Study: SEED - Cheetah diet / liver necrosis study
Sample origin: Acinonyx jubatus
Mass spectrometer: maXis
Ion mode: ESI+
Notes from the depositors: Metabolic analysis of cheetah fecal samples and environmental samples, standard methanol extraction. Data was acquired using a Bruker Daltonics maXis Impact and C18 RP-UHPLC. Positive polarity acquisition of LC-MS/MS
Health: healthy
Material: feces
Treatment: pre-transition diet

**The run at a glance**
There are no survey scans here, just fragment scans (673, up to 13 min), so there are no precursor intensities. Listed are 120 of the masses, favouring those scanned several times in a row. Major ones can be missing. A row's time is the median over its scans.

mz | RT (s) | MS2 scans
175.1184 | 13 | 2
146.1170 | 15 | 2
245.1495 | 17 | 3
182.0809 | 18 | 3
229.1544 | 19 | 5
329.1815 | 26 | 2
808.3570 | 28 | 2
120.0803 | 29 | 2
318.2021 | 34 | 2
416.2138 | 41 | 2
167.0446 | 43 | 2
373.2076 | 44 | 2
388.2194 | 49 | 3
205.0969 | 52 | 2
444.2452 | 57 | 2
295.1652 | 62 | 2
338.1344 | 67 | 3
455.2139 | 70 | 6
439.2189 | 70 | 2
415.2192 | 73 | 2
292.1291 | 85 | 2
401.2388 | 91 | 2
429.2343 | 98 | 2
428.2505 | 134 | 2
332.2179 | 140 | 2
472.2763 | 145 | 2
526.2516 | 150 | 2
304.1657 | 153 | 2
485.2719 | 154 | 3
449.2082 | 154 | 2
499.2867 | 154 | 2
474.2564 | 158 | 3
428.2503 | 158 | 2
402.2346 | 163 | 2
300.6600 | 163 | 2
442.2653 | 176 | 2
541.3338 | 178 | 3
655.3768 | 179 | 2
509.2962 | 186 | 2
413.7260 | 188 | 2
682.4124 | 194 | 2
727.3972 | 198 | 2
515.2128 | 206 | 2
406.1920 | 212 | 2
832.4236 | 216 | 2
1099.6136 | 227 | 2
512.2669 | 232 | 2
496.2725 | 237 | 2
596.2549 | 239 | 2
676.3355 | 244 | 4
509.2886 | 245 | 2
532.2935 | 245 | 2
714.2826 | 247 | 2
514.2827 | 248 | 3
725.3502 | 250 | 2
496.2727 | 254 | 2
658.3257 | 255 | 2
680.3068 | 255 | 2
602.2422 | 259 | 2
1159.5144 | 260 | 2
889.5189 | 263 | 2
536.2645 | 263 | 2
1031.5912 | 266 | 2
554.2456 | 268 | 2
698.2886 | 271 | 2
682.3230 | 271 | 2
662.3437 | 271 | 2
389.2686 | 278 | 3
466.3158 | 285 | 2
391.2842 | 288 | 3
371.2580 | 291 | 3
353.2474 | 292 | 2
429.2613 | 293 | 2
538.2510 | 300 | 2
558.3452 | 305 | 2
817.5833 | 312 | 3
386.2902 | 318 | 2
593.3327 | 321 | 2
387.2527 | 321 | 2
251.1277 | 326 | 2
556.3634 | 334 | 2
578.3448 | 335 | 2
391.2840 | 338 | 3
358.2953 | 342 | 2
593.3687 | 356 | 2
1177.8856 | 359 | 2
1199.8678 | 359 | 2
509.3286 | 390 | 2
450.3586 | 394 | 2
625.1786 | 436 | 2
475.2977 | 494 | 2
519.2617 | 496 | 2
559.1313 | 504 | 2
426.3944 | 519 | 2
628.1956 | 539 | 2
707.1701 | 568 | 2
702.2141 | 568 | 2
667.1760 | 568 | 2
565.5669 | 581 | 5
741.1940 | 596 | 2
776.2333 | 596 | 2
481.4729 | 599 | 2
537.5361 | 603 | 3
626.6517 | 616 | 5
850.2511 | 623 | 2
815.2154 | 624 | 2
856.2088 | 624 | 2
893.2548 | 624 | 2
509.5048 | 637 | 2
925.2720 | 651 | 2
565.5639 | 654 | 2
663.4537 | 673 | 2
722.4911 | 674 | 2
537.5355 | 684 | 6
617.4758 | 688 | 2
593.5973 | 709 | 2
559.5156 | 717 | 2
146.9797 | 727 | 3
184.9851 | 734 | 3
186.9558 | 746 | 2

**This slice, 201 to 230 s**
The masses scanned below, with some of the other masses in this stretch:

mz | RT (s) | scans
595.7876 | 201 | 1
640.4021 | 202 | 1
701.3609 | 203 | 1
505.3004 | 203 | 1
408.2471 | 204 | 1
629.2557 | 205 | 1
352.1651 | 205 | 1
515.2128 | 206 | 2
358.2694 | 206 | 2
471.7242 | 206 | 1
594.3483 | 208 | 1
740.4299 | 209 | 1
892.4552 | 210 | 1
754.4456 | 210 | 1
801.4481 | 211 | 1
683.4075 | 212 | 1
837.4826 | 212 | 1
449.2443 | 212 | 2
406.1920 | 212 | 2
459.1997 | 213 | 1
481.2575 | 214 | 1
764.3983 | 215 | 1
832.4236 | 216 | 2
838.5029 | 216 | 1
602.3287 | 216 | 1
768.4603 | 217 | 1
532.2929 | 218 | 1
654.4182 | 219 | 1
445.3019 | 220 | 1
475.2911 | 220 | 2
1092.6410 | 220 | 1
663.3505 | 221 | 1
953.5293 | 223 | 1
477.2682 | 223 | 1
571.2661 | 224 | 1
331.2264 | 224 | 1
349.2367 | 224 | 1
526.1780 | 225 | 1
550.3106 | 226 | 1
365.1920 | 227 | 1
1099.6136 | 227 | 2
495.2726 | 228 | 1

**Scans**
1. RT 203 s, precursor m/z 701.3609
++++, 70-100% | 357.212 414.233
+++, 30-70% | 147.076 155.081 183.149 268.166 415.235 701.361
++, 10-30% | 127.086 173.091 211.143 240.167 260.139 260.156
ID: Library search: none. Tentative formulas, best first: C39H47F2N6O4+, score 0.30; C36H48F3N6O5+, score 0.12. Small ions: 173.091 C7H13N2O3+, 147.076 C5H11N2O3+.

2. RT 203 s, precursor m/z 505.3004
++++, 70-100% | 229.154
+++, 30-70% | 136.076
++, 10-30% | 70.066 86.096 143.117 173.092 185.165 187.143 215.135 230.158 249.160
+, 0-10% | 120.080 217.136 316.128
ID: [M+H]+ of C26H40N4O6; a weak lead is CCC(C)C(NC(=O)C1CCCN1C(=O)C(NC(=O)C(N)Cc1ccc(O)cc1)C(C)CC)C(=O)O or something close to it. This scan alone may not settle the call. (p = 0.51).
Peaks:
  m/z 70.066 C4H8N+
  m/z 86.096 C5H12N+
  m/z 120.080 C8H10N+
  m/z 136.076 C8H10NO+
  m/z 143.117 C7H15N2O+
  m/z 173.092 C7H13N2O3+
  m/z 185.165 C10H21N2O+
  m/z 187.143 C9H19N2O2+
  m/z 229.154 C11H21N2O3+
  m/z 316.128 C16H18N3O4+

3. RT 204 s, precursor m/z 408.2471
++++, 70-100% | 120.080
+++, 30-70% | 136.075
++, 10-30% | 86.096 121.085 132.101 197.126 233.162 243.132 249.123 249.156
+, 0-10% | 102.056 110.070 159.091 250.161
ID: C21H34N3O5+; most likely C21H33N3O5 as [M+H]+. No structure assigned. This scan alone may not settle the call. (p = 0.83).
Ranked candidates for C21H33N3O5 [M+H]+:
  Tyr-Leu-Leu, CC(C)CC(NC(=O)C(CC(C)C)NC(=O)C(N)Cc1ccc(O)cc1)C(=O)O 13%
  Neurotensin 11-13, CCC(C)C(NC(=O)C(N)Cc1ccc(O)cc1)C(=O)NC(CC(C)C)C(=O)O 4%
  Tyr-Leu-Ile, CCC(C)C(NC(=O)C(CC(C)C)NC(=O)C(N)Cc1ccc(O)cc1)C(=O)O 3%
  something else 80%
Peaks:
  m/z 86.096 C5H12N+
  m/z 110.070 C5H8N3+
  m/z 120.080 C8H10N+
  m/z 132.101 C6H14NO2+
  m/z 136.075 C8H10NO+
  m/z 159.091 C10H11N2+
  m/z 249.123 C13H17N2O3+

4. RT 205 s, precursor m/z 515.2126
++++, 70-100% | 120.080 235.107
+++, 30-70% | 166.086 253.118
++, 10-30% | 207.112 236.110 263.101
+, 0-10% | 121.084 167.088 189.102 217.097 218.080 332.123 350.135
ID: C25H31N4O8+; most likely C25H30N4O8 as [M+H]+. No structure assigned. (p = 1.00).
Ranked candidates for C25H30N4O8 [M+H]+:
  NC(CC(=O)O)C(=O)NC(Cc1ccccc1)C(=O)NC(CO)C(=O)NC(Cc1ccccc1)C(=O)O (in silico) 17%
  NC(Cc1ccccc1)C(=O)NC(CC(=O)O)C(=O)NC(CO)C(=O)NC(Cc1ccccc1)C(=O)O (in silico) 5%
  something else 78%
Peaks:
  m/z 120.080 C8H10N+
  m/z 166.086 C9H12NO2+
  m/z 189.102 C11H13N2O+
  m/z 207.112 C11H15N2O2+
  m/z 217.097 C12H13N2O2+
  m/z 218.080 C12H12NO3+
  m/z 235.107 C12H15N2O3+
  m/z 253.118 C12H17N2O4+
  m/z 263.101 C13H15N2O4+
  m/z 332.123 C16H18N3O5+

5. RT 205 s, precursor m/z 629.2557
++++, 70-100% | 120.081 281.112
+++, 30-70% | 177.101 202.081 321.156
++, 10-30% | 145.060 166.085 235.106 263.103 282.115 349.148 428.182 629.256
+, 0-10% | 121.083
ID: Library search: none. Formula: undetermined. Small ions: 145.060 C5H9N2O3+, 120.081 C8H10N+.

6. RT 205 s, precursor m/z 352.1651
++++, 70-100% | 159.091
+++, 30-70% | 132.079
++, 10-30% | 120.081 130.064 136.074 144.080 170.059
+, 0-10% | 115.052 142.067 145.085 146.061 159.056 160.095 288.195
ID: Level 2: Trp-Phe | C20H21N3O3 | [M+H]+ | NC(Cc1c[nH]c2ccccc12)C(=O)NC(Cc1ccccc1)C(=O)O.
Peaks:
  m/z 120.081 C8H10N+ phenylalanine immonium
  m/z 130.064 C9H8N+ indolylmethyl (quinolinium)
  m/z 132.079 C9H10N+
  m/z 144.080 C10H10N+
  m/z 159.091 C10H11N2+ tryptophan immonium
  m/z 170.059 C11H8NO+

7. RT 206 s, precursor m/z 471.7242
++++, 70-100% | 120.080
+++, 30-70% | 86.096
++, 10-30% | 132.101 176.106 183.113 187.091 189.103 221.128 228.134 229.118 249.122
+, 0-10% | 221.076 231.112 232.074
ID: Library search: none. Formula: undetermined. Small ions: 120.080 C8H10N+, 86.096 C5H12N+.

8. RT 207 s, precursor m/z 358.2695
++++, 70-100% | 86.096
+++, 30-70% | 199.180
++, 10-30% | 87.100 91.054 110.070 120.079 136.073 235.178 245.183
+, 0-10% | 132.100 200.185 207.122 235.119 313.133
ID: C18H36N3O4+; most likely C18H35N3O4 as [M+H]+. No structure assigned. (p = 0.95).
Ranked candidates for C18H35N3O4 [M+H]+:
  Leu-leu-leu, CC(C)CC(N)C(=O)NC(CC(C)C)C(=O)NC(CC(C)C)C(=O)O 13%
  Leu-Leu-Ile, CCC(C)C(NC(=O)C(CC(C)C)NC(=O)C(N)CC(C)C)C(=O)O 4%
  Ile-Ile-Ile, CCC(C)C(N)C(=O)NC(C(=O)NC(C(=O)O)C(C)CC)C(C)CC 3%
  something else 80%
Peaks:
  m/z 86.096 C5H12N+
  m/z 91.054 C7H7+
  m/z 110.070 C5H8N3+
  m/z 120.079 C8H10N+
  m/z 199.180 C11H23N2O+

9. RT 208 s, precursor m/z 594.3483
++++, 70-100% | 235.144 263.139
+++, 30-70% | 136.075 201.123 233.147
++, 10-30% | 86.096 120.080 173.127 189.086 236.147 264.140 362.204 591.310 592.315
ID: C29H48N5O8+; most likely C29H47N5O8 as [M+H]+. No structure assigned. (p = 0.88).
Peaks:
  m/z 86.096 C5H12N+
  m/z 120.080 C8H10N+
  m/z 136.075 C8H10NO+
  m/z 173.127 C8H17N2O2+
  m/z 189.086 C7H13N2O4+
  m/z 201.123 C9H17N2O3+
  m/z 235.144 C13H19N2O2+
  m/z 263.139 C14H19N2O3+

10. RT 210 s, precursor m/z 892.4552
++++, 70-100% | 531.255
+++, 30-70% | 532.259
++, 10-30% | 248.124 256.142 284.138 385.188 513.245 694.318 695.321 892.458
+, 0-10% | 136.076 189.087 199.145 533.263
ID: [M+H]+ of C44H61N9O11; probably CC(C)C(N)C(=O)NC(C(=O)NC(Cc1ccc(O)cc1)C(=O)N1CCCC1C(=O)NC(Cc1c[nH]c2ccccc12)C(=O)NC(C(=O)NC(CCC(N)=O)C(=O)O)C(C)O)C(C)C or a near isomer. (p = 0.76). Class: Polypeptides.
Peaks:
  m/z 136.076 C8H10NO+
  m/z 189.087 C7H13N2O4+
  m/z 199.145 C10H19N2O2+
  m/z 284.138 C16H18N3O2+
  m/z 892.458 C44H62N9O11+ precursor

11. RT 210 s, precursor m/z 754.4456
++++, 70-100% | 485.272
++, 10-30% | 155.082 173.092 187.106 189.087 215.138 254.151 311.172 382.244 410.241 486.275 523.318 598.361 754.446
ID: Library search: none. Formula: undetermined. Small ions: 173.092 C7H13N2O3+.

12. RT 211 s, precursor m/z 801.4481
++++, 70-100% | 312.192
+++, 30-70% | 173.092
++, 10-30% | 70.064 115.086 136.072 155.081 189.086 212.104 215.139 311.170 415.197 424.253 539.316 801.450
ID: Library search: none. Formula: undetermined. Small ions: 173.092 C7H13N2O3+, 115.086 C5H11N2O+, 70.064 C4H8N+.

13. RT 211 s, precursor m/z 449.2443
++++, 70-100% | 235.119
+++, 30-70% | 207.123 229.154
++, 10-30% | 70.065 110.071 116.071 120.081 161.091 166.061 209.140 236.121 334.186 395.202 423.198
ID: Probably not a sample metabolite as such: magnesium adduct ion, MgC17H37N4O8+. (p = 0.81)

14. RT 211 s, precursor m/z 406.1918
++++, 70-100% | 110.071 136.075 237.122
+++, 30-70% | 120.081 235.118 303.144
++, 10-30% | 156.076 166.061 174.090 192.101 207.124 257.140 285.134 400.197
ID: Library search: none. Formula: undetermined. Small ions: 156.076 C6H10N3O2+, 120.081 C8H10N+, 110.071 C5H8N3+.

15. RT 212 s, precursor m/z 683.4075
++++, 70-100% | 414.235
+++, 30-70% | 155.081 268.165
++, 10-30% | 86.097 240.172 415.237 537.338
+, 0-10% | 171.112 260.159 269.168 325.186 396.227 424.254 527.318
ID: C31H55N8O9+; most likely C31H54N8O9 as [M+H]+. No structure assigned. (p = 0.86).
Peaks:
  m/z 86.097 C5H12N+
  m/z 155.081 C7H11N2O2+
  m/z 171.112 C8H15N2O2+
  m/z 260.159 C11H22N3O4+
  m/z 268.165 C13H22N3O3+
  m/z 414.235 C18H32N5O6+
  m/z 537.338 C26H45N6O6+

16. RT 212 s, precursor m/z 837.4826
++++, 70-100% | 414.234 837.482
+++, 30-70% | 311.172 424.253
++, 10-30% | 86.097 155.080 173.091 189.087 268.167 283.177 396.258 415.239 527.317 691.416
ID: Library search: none. Formula: undetermined. Small ions: 173.091 C7H13N2O3+.

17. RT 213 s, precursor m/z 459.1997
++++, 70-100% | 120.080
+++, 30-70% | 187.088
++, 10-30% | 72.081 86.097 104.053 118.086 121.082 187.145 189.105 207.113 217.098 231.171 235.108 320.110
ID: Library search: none. Formula: undetermined. Small ions: 120.080 C8H10N+, 118.086 C5H12NO2+, 72.081 C4H10N+.

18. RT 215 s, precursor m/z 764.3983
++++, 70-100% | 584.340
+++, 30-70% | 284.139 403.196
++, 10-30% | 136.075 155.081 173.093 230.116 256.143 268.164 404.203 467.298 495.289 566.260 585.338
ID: [M+H]+ of C39H53N7O9; a weak lead is CC(C)C(N)C(=O)NC(C(=O)NC(Cc1ccc(O)cc1)C(=O)N1CCCC1C(=O)NC(Cc1c[nH]c2ccccc12)C(=O)NC(C(=O)O)C(C)O)C(C)C or something close to it. (p = 0.67). Class: Polypeptides. This scan alone may not settle the call.
Peaks:
  m/z 136.075 C8H10NO+
  m/z 155.081 C7H11N2O2+
  m/z 230.116 C14H16NO2+
  m/z 256.143 C15H18N3O+
  m/z 268.164 C13H22N3O3+
  m/z 284.139 C16H18N3O2+
  m/z 566.260 C29H36N5O7+

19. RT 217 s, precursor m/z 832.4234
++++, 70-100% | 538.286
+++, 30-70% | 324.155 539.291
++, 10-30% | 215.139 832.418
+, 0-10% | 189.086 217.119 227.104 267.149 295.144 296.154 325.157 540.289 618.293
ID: C43H58N7O10+; most likely C43H57N7O10 as [M+H]+. No structure assigned. (p = 0.92). Class: Carboxylic acids and derivatives.
Ranked candidates for C43H57N7O10 [M+H]+:
  CC(C)C(NC(=O)C1CCCN1C(=O)C(CCC(=O)O)NC(=O)C1CCCN1C(=O)C1CCCN1C(=O)C(Cc1ccccc1)NC(=O)C(N)Cc1ccccc1)C(=O)O (in silico) 18%
  something else 82%
Peaks:
  m/z 189.086 C7H13N2O4+
  m/z 215.139 C10H19N2O3+
  m/z 227.104 C11H11N6+
  m/z 267.149 C17H19N2O+
  m/z 295.144 C18H19N2O2+
  m/z 538.286 C25H40N5O8+
  m/z 618.293 C33H40N5O7+
  m/z 832.418 C43H58N7O10+ precursor

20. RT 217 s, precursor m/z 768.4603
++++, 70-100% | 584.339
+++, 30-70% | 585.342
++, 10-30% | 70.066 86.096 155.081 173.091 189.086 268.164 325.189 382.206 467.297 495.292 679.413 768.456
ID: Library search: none. Formula: undetermined. Small ions: 173.091 C7H13N2O3+, 86.096 C5H12N+.

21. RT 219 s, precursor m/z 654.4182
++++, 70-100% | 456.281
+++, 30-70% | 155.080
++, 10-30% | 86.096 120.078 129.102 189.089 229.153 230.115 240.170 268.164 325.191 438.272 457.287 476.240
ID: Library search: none. Formula: undetermined. Small ions: 86.096 C5H12N+.

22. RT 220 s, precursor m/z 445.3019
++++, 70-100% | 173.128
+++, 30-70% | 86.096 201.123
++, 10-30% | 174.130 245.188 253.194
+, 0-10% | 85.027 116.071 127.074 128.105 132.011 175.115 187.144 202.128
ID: C21H41N4O6+; most likely C21H40N4O6 as [M+H]+. No structure assigned. (p = 0.92).
Peaks:
  m/z 85.027 C4H5O2+
  m/z 86.096 C5H12N+
  m/z 116.071 C5H10NO2+
  m/z 173.128 C8H17N2O2+
  m/z 187.144 C9H19N2O2+
  m/z 201.123 C9H17N2O3+
  m/z 253.194 C19H25+

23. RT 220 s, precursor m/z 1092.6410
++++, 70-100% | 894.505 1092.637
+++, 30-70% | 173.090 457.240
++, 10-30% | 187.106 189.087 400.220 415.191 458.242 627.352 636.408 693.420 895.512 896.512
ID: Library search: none. Formula: undetermined.

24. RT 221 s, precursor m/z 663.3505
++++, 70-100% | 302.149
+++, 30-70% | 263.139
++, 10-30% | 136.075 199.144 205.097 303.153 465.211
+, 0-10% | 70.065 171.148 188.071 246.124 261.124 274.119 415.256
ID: [M+H]+ of C35H46N6O7; probably Tynorphin, CC(C)C(N)C(=O)NC(C(=O)NC(Cc1ccc(O)cc1)C(=O)N1CCCC1C(=O)NC(Cc1c[nH]c2ccccc12)C(=O)O)C(C)C or a near isomer. (p = 0.73). Class: Polypeptides.
Peaks:
  m/z 70.065 C4H8N+
  m/z 136.075 C8H10NO+
  m/z 171.148 C9H19N2O+
  m/z 199.144 C10H19N2O2+
  m/z 205.097 C11H13N2O2+
  m/z 246.124 C13H16N3O2+
  m/z 261.124 C14H17N2O3+
  m/z 263.139 C14H19N2O3+
  m/z 274.119 C14H16N3O3+
  m/z 302.149 C16H20N3O3+
  m/z 465.211 C25H29N4O5+

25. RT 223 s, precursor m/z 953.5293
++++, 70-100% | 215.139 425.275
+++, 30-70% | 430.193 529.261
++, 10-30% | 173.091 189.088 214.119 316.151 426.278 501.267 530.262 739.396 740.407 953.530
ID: [M+H]+ of C43H72N10O14; a weak lead is CC(C)CC(NC(=O)C(N)CC(N)=O)C(=O)NC(CCC(=O)O)C(=O)NC(C(=O)NC(CO)C(=O)N1CCCC1C(=O)N1CCCC1C(=O)NC(C(=O)NC(C(=O)O)C(C)C)C(C)C)C(C)C or something close to it. (p = 0.51).
Peaks:
  m/z 173.091 C7H13N2O3+
  m/z 189.088 C8H9N6+
  m/z 214.119 C9H16N3O3+
  m/z 215.139 C10H19N2O3+
  m/z 316.151 C14H18N7O2+
  m/z 953.530 C43H73N10O14+ precursor

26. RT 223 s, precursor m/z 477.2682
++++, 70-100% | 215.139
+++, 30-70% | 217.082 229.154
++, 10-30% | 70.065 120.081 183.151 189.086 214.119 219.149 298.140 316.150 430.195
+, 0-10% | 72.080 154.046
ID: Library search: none. Formula: undetermined. Small ions: 120.081 C8H10N+, 72.080 C4H10N+, 70.065 C4H8N+.

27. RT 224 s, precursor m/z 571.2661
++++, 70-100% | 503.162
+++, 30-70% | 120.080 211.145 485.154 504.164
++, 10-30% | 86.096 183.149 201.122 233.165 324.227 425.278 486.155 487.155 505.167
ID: Best ion formula, uncertain: C23H39N8O7S+. This spectrum alone may not be enough to confirm it. (p = 0.53).
Ranked candidates for C23H38N8O7S [M+H]+:
  CSCCC(NC(=O)C(NC(=O)CNC(=O)C(CCC(N)=O)NC(=O)C(N)Cc1cnc[nH]1)C(C)C)C(=O)O 32%
  something else 68%
Peaks:
  m/z 86.096 C5H12N+
  m/z 120.080 C8H10N+
  m/z 183.149 C10H19N2O+
  m/z 233.165 C14H21N2O+
  m/z 324.227 C17H30N3O3+
  m/z 425.278 C19H37N8OS+
  m/z 485.154 C17H25N8O7S+ (C6H14 lost)

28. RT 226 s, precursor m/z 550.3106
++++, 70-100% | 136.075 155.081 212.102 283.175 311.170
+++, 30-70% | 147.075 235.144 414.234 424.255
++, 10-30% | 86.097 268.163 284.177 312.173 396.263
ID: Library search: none. Formula: undetermined. Small ions: 147.075 C5H11N2O3+, 86.097 C5H12N+.

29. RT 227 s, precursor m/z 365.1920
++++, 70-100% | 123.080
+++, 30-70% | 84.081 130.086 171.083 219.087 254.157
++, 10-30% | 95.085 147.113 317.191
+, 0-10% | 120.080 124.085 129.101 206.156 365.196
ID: C16H33N2O3S2+; most likely C16H32N2O3S2 as [M+H]+. No structure assigned. (p = 0.77). Class: Carboxylic acids and derivatives.
Ranked candidates for C16H32N2O3S2 [M+H]+:
  CSCCC(CCCCC(=O)NCCCCC(N)C(=O)O)SC (in silico) 18%
  something else 82%
Peaks:
  m/z 84.081 C5H10N+
  m/z 95.085 C7H11+
  m/z 120.080 C8H10N+
  m/z 123.080 C8H11O+
  m/z 129.101 C6H13N2O+
  m/z 130.086 C6H12NO2+
  m/z 147.113 C6H15N2O2+
  m/z 171.083 C9H15OS+
  m/z 206.156 C10H24NOS+
  m/z 219.087 C10H19OS2+
  m/z 254.157 C14H24NOS+

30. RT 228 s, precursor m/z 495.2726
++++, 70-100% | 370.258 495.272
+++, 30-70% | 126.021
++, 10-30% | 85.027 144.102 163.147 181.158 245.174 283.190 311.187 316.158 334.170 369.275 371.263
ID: C22H43N2O8S+; most likely C22H42N2O8S as [M+H]+. No structure assigned. (p = 0.86).
Ranked candidates for C22H42N2O8S [M+H]+:
  C[N+](C)(C)CC(CC(=O)[O-])OC(=O)CCCCCCCCCCCC(=O)NCCS(=O)(=O)O (in silico) 21%
  something else 79%
Peaks:
  m/z 85.027 C4H5O2+
  m/z 144.102 C7H14NO2+
  m/z 163.147 C12H19+
  m/z 181.158 C12H21O+
  m/z 245.174 C13H25O4+
  m/z 283.190 C16H27O4+
  m/z 311.187 C14H31O5S+
  m/z 316.158 C15H26NO4S+
  m/z 369.275 C20H37N2O4+
  m/z 370.258 C20H36NO5+
  m/z 495.272 C22H43N2O8S+ precursor

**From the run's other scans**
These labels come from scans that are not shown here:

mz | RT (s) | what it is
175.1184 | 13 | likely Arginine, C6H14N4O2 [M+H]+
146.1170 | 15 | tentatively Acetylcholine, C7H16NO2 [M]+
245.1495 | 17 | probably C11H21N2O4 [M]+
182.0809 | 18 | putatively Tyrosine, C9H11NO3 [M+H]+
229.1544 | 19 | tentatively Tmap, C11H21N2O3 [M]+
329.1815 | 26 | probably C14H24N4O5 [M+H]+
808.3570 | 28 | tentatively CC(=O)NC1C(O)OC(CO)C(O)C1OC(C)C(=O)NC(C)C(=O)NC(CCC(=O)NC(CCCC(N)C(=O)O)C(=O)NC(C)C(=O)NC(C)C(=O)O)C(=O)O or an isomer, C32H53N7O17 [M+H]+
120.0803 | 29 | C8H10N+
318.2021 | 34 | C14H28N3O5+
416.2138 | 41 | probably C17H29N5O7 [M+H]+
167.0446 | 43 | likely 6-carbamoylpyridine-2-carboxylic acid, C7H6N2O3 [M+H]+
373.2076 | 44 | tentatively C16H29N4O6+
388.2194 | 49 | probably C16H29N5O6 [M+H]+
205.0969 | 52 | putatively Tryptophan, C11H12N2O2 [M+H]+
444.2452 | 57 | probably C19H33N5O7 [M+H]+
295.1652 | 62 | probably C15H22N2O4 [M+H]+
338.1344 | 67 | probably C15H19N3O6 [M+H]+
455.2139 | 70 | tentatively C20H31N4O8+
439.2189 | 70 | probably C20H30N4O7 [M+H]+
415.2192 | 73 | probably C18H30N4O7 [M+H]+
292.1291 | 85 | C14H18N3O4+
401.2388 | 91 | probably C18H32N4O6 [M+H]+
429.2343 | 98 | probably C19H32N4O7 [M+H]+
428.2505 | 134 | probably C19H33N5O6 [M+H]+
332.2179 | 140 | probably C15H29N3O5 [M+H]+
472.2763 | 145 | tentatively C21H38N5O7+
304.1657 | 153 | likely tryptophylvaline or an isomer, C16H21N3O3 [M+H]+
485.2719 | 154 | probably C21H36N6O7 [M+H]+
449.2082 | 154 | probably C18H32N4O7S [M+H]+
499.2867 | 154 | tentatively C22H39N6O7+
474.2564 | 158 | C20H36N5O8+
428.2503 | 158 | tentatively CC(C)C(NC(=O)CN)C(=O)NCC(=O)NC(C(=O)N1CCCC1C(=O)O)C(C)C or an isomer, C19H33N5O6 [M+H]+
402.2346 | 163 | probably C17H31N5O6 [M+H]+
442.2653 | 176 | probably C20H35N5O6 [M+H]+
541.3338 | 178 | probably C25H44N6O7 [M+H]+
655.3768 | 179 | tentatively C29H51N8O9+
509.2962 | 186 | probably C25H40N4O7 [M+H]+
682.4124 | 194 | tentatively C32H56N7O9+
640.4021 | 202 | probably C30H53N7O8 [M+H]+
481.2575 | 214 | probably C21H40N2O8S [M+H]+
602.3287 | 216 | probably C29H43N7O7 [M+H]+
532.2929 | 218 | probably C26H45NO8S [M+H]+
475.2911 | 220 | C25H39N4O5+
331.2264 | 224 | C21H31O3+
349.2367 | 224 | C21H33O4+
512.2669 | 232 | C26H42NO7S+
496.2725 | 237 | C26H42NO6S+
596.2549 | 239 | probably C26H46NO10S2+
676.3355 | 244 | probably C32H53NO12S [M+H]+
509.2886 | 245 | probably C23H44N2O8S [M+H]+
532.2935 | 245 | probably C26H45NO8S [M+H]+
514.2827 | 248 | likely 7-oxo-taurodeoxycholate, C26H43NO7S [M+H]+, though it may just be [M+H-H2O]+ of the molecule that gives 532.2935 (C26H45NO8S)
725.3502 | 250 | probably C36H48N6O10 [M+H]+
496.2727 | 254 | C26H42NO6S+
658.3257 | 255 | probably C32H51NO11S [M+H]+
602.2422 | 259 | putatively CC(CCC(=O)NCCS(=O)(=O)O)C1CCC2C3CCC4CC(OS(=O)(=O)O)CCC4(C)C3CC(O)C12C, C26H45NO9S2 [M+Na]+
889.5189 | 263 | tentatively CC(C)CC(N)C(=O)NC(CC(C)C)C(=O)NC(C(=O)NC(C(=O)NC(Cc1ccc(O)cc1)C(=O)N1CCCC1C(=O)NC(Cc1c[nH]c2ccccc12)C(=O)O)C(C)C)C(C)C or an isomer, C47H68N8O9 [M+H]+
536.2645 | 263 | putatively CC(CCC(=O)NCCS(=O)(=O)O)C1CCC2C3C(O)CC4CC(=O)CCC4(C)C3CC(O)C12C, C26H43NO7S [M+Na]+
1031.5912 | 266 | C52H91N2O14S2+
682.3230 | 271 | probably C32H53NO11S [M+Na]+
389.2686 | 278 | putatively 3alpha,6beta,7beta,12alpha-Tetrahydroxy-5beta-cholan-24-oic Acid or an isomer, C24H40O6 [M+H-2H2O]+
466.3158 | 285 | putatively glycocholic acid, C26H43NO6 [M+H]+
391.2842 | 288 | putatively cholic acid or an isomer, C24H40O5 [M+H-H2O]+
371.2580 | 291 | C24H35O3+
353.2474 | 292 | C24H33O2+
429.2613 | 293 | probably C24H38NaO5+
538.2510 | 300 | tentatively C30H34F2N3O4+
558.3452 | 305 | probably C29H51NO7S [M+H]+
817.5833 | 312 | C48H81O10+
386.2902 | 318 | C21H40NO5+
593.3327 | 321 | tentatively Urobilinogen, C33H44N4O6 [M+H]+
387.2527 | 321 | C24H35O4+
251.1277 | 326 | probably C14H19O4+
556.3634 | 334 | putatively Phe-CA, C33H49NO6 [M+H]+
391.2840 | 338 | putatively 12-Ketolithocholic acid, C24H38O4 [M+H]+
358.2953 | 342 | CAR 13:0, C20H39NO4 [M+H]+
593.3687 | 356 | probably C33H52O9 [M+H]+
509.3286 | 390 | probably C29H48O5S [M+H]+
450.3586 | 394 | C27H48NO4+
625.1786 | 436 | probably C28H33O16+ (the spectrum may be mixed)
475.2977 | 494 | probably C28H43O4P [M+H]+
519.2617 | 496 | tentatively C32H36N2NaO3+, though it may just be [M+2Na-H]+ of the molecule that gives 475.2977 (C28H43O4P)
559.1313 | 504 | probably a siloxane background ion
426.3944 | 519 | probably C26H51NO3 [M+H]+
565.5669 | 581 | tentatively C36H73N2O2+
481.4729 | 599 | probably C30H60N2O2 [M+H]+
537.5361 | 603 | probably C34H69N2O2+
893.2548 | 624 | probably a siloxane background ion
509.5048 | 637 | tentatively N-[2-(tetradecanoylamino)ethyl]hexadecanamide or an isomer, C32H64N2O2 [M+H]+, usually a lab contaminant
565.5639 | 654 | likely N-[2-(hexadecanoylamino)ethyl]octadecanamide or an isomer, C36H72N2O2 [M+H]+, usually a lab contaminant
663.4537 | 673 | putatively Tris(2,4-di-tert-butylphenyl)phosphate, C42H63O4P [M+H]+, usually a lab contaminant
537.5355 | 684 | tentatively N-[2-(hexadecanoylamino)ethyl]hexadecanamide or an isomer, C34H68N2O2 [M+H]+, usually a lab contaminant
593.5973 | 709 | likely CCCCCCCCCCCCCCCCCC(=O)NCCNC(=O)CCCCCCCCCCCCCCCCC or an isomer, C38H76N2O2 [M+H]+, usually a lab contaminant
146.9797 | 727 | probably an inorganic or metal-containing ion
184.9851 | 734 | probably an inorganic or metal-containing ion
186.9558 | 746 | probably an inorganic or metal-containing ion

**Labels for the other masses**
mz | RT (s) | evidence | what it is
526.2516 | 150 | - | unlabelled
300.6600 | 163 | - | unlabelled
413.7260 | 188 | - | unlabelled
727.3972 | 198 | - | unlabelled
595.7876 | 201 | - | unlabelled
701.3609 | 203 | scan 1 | unlabelled
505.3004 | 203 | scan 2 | tentatively CCC(C)C(NC(=O)C1CCCN1C(=O)C(NC(=O)C(N)Cc1ccc(O)cc1)C(C)CC)C(=O)O or an isomer, C26H40N4O6 [M+H]+
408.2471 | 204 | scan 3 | probably C21H33N3O5 [M+H]+
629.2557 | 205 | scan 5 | unlabelled
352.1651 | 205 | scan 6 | putatively Trp-Phe, C20H21N3O3 [M+H]+
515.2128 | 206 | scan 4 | probably C25H30N4O8 [M+H]+
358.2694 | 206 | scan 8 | probably C18H35N3O4 [M+H]+
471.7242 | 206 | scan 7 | unlabelled
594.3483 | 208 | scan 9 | probably C29H47N5O8 [M+H]+
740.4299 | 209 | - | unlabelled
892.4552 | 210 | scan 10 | likely CC(C)C(N)C(=O)NC(C(=O)NC(Cc1ccc(O)cc1)C(=O)N1CCCC1C(=O)NC(Cc1c[nH]c2ccccc12)C(=O)NC(C(=O)NC(CCC(N)=O)C(=O)O)C(C)O)C(C)C or an isomer, C44H61N9O11 [M+H]+
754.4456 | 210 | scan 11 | unlabelled
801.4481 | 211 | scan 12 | unlabelled
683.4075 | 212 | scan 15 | probably C31H54N8O9 [M+H]+
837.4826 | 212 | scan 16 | unlabelled
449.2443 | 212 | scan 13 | probably a magnesium adduct ion
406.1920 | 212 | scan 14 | unlabelled
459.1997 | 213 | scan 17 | unlabelled
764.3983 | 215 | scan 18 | tentatively CC(C)C(N)C(=O)NC(C(=O)NC(Cc1ccc(O)cc1)C(=O)N1CCCC1C(=O)NC(Cc1c[nH]c2ccccc12)C(=O)NC(C(=O)O)C(C)O)C(C)C or an isomer, C39H53N7O9 [M+H]+
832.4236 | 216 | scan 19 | probably C43H57N7O10 [M+H]+
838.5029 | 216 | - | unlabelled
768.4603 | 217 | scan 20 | unlabelled
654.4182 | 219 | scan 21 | unlabelled
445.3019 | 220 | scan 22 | probably C21H40N4O6 [M+H]+
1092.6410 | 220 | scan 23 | unlabelled
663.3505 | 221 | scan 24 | likely Tynorphin or an isomer, C35H46N6O7 [M+H]+
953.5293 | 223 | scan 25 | tentatively CC(C)CC(NC(=O)C(N)CC(N)=O)C(=O)NC(CCC(=O)O)C(=O)NC(C(=O)NC(CO)C(=O)N1CCCC1C(=O)N1CCCC1C(=O)NC(C(=O)NC(C(=O)O)C(C)C)C(C)C)C(C)C or an isomer, C43H72N10O14 [M+H]+
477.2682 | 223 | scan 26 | unlabelled
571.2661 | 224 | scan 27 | tentatively C23H39N8O7S+
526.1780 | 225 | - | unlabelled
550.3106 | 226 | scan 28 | unlabelled
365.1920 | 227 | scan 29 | probably C16H32N2O3S2 [M+H]+
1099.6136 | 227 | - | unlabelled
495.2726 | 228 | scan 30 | probably C22H42N2O8S [M+H]+
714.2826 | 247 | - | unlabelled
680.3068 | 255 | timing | probably [M+Na]+ of the molecule that gives 658.3257 (C32H51NO11S)
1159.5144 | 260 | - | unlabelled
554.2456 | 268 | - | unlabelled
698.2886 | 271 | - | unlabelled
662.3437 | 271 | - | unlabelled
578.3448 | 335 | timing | probably [M+Na]+ of the molecule that gives 556.3634 (putatively Phe-CA)
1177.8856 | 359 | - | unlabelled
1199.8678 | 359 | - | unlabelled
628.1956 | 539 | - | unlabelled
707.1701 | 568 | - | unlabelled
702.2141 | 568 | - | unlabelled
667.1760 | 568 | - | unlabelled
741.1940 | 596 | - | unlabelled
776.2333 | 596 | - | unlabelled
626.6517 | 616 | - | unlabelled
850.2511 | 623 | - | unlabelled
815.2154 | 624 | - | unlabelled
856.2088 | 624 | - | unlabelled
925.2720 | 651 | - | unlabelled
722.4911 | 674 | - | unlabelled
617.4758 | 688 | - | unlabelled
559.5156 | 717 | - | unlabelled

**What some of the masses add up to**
- At 255 s, 2 masses probably come from one molecule, C32H51NO11S: 658.3257 [M+H]+ and 680.3068 [M+Na]+.
- At 334 s, 2 masses probably come from one molecule, putatively Phe-CA (C33H49NO6): 556.3634 [M+H]+ and 578.3448 [M+Na]+.